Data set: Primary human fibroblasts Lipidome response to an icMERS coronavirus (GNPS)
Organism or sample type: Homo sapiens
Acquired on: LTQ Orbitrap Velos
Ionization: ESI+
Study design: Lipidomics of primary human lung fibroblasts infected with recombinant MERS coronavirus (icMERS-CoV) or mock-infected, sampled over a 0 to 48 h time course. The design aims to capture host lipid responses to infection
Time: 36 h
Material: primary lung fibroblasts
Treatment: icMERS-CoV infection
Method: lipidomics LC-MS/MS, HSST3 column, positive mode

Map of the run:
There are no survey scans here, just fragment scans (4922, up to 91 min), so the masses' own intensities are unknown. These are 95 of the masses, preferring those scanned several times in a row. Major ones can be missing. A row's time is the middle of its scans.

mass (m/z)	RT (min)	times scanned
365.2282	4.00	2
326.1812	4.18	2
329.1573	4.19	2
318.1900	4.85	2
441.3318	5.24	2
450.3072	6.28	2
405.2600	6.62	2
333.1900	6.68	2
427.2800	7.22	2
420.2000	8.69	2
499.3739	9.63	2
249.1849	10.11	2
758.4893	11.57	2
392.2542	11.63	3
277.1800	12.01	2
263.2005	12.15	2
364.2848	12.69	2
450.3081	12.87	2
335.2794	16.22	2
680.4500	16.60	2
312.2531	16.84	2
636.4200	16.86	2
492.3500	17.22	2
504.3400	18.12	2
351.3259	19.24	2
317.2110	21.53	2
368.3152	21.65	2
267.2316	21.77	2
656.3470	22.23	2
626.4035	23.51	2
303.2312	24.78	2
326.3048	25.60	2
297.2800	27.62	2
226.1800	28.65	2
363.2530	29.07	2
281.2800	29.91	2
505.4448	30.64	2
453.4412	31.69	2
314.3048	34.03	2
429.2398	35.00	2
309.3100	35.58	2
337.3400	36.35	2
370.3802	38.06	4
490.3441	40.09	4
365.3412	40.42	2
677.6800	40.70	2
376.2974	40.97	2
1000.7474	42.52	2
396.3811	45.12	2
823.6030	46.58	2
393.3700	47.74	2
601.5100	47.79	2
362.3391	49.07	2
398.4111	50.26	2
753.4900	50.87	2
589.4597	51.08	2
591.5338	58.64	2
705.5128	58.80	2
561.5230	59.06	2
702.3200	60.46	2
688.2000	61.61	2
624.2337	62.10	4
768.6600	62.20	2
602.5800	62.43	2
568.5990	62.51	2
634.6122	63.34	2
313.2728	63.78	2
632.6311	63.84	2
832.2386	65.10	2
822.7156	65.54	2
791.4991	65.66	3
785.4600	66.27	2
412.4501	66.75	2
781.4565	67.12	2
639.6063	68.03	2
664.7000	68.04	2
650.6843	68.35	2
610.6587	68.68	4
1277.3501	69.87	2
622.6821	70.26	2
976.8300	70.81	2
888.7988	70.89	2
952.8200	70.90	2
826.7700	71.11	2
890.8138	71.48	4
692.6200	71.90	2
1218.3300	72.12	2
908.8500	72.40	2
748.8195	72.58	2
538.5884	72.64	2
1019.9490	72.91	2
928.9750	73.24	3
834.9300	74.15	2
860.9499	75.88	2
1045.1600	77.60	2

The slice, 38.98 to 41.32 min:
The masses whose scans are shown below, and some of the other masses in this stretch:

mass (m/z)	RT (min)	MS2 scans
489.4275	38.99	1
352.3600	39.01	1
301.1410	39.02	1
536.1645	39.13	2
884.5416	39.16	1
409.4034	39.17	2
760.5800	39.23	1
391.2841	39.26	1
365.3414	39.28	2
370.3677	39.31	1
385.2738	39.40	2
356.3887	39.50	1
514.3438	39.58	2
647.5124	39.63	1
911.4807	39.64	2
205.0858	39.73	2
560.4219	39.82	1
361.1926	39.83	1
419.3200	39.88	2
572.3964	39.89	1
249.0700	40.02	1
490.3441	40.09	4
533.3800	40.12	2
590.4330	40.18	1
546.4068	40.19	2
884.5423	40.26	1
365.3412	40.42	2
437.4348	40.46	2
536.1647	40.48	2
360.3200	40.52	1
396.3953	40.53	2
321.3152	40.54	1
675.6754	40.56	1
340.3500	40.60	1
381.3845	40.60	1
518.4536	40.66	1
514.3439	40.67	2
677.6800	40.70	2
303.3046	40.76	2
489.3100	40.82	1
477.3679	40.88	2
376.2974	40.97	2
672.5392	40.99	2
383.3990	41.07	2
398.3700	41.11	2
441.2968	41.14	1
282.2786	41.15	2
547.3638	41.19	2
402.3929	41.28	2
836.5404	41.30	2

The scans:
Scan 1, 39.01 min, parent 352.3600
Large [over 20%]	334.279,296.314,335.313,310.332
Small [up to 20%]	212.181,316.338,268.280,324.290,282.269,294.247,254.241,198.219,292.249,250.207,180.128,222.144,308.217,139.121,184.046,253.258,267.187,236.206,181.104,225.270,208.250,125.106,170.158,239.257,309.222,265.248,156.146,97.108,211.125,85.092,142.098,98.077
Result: Best ion formula, uncertain: C23H46NO+. A better scan would help confirm this.

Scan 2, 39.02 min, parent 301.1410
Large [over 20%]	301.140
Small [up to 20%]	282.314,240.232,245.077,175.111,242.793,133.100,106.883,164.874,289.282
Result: The ion is C16H22NaO4+. This ion alone may not settle the call.

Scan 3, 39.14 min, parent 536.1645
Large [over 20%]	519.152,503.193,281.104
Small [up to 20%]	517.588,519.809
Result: Reads as siloxane background ion. A better scan would help confirm this. (p = 0.93)

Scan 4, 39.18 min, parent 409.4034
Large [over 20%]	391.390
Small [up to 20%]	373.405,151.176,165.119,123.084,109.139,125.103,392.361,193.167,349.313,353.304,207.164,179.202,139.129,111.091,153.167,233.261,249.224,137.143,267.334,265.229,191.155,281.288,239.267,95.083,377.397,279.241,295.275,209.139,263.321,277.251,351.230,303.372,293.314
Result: Best ion formula, uncertain: C27H53O2+. (p = 0.60).
Peak formulas, by exact mass:
391.390 C27H51O+

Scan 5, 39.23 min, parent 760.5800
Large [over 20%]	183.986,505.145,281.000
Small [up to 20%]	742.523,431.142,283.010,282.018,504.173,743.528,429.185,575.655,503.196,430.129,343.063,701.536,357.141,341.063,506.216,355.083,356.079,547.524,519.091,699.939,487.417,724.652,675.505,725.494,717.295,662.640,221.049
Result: Best ion formula, uncertain: C42H83NO8P+. A better scan would help confirm this.

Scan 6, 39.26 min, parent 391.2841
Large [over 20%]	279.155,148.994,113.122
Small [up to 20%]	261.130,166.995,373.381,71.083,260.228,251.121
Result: Best ion formula, uncertain: C24H39O4+. A better scan would help confirm this. Much of the strong signal is not assigned to this ion.

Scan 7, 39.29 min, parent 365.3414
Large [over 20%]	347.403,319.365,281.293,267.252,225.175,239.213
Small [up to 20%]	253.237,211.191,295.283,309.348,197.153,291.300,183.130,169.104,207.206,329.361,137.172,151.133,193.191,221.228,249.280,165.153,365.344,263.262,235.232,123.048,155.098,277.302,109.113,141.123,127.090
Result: The ion is C24H45O2+. A better scan would help confirm this. Much of the strong signal is not assigned to this ion.

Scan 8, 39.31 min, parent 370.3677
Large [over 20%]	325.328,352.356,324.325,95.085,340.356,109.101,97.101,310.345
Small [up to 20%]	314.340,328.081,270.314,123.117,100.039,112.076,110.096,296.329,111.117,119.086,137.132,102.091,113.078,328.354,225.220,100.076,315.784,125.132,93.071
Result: Best ion formula, uncertain: C23H48NO2+. A better scan would help confirm this. (p = 0.74).
Peak formulas, by exact mass:
95.085 C7H11+
97.101 C7H13+
109.101 C8H13+
110.096 C7H12N+
111.117 C8H15+
112.076 C6H10NO+
119.086 C9H11+
123.117 C9H15+
270.314 C18H40N+
296.329 C20H42N+
310.345 C21H44N+
314.340 C20H44NO+
324.325 C21H42NO+
340.356 C22H46NO+
352.356 C23H46NO+

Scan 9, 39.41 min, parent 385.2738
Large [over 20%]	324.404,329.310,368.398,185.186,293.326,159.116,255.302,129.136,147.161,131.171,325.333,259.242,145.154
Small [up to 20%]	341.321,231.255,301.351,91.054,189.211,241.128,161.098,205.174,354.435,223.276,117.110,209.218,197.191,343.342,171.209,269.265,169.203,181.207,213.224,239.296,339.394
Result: The ion is C25H37O3+. A better scan would help confirm this. Much of the strong signal is not assigned to this ion.

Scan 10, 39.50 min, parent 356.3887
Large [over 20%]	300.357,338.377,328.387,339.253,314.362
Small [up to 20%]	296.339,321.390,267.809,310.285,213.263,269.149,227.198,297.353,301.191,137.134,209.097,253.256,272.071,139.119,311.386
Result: Best ion formula, uncertain: C23H50NO+.

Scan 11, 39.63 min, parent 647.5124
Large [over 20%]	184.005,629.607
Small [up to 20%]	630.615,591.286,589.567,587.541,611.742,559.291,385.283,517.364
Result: Best ion formula, uncertain: C35H72N2O6P+. A better scan would help confirm this.

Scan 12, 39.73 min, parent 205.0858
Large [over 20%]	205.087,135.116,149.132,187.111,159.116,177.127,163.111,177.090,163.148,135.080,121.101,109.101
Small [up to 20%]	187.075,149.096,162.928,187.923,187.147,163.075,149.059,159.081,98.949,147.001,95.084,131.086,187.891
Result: Best ion formula, uncertain: C12H13O3+.

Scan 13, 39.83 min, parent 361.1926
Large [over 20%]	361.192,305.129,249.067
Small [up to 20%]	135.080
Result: Likely formula C21H29O3P ([M+H]+, ion C21H30O3P+). (p = 0.70).
Chance of each structure for C21H29O3P [M+H]+:
CC(C)(C)c1ccc(OP(C)(=O)Oc2ccc(C(C)(C)C)cc2)cc1 (0.20)
CC(C)(C)c1ccccc1OP(C)(=O)Oc1ccccc1C(C)(C)C (in silico) (0.04)
not listed (0.76)
Peak formulas, by exact mass:
249.067 C13H14O3P+
305.129 C17H22O3P+
361.192 precursor

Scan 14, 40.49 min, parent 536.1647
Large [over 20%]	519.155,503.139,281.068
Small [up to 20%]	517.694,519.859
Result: Reads as siloxane background ion. A better scan would help confirm this. (p = 0.93)

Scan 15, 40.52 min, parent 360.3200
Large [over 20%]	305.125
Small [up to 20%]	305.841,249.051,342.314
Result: Best ion formula, uncertain: C22H43NNaO+. This ion alone may not settle the call. Much of the strong signal is not assigned to this ion.

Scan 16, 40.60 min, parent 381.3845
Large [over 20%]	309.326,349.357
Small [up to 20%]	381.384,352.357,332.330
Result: Tentative formulas, best first: C24H49N2O+ 0.66. If right, neutral C24H48N2O, [M+H]+. Under C24H49N2O+: fragments: 352.357 C23H46NO+, 349.357 C23H45N2+, 332.330 C23H42N+, 309.326 C20H41N2+. Neutral losses: CH4O to 349.357.

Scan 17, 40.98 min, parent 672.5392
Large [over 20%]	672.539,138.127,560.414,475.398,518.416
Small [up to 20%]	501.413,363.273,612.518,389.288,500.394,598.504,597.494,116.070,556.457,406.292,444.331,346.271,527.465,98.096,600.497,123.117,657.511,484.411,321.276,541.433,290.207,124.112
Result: Tentative formulas, best first: C38H74NO8+ 0.50. If right, neutral C38H73NO8, [M+H]+. Under C38H74NO8+: peaks explained: 612.518 C36H70NO6+, 598.504 C35H68NO6+, 560.414 C30H58NO8+, 556.457 C32H62NO6+, 527.465 C32H63O5+, 501.413 C29H57O6+, 500.394 C28H54NO6+, 475.398 C27H55O6+, 444.331 C24H46NO6+, 389.288 C21H41O6+, 363.273 C19H39O6+, 138.127 C9H16N+, 116.070 C5H10NO2+. Neutral losses: C2H4O2 to 612.518.

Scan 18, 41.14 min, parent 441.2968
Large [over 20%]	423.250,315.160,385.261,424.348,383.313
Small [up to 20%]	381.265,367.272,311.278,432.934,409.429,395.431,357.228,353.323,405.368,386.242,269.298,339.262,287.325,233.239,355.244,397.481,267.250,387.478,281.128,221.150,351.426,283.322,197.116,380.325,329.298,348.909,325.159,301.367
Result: The ion is C26H42NaO4+. This ion alone may not settle the call.

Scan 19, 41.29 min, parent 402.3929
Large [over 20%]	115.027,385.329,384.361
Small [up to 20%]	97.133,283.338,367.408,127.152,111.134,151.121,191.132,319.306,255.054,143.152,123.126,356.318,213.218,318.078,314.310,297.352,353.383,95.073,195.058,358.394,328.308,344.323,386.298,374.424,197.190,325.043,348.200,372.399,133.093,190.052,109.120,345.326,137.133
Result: Best ion formula, uncertain: C24H52NO3+. This ion alone may not settle the call.

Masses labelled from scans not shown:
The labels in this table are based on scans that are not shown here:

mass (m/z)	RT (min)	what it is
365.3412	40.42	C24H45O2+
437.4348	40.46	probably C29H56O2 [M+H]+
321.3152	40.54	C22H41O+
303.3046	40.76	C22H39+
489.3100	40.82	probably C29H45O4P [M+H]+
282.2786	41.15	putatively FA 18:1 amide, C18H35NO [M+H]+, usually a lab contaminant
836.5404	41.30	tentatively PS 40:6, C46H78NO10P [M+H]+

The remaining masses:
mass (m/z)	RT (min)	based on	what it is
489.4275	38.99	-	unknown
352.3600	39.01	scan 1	tentatively C23H46NO+
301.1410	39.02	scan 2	probably C16H22NaO4+
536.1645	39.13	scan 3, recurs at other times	probably a siloxane background ion (perhaps background, or a peak's tail)
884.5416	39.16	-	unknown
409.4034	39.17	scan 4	tentatively C27H53O2+
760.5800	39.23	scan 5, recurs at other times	tentatively C42H83NO8P+ (perhaps background, or a peak's tail)
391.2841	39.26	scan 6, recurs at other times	tentatively C24H39O4+ (the spectrum may be mixed) (perhaps background, or a peak's tail)
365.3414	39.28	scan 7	probably C24H45O2+ (the spectrum may be mixed)
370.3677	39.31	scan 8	tentatively C23H48NO2+
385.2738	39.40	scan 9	probably C25H37O3+ (the spectrum may be mixed)
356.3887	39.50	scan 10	tentatively C23H50NO+
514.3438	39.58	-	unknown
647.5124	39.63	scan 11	tentatively C35H72N2O6P+
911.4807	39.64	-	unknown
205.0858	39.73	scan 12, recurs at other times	tentatively C12H13O3+ (perhaps background, or a peak's tail)
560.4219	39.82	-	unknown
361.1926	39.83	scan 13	probably C21H29O3P [M+H]+
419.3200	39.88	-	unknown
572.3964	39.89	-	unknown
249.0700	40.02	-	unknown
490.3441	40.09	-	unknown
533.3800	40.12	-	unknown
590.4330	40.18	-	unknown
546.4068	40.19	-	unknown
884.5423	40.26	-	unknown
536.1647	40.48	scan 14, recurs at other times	probably a siloxane background ion (perhaps background, or a peak's tail)
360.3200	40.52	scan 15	tentatively C22H43NNaO+ (the spectrum may be mixed)
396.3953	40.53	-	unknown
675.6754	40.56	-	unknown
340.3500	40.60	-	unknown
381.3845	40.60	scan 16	unknown
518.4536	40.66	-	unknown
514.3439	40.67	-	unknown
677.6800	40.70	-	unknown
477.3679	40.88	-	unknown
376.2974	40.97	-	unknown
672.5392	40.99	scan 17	unknown
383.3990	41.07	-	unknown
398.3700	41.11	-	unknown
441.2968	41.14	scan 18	probably C26H42NaO4+
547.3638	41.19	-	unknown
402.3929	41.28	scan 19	tentatively C24H52NO3+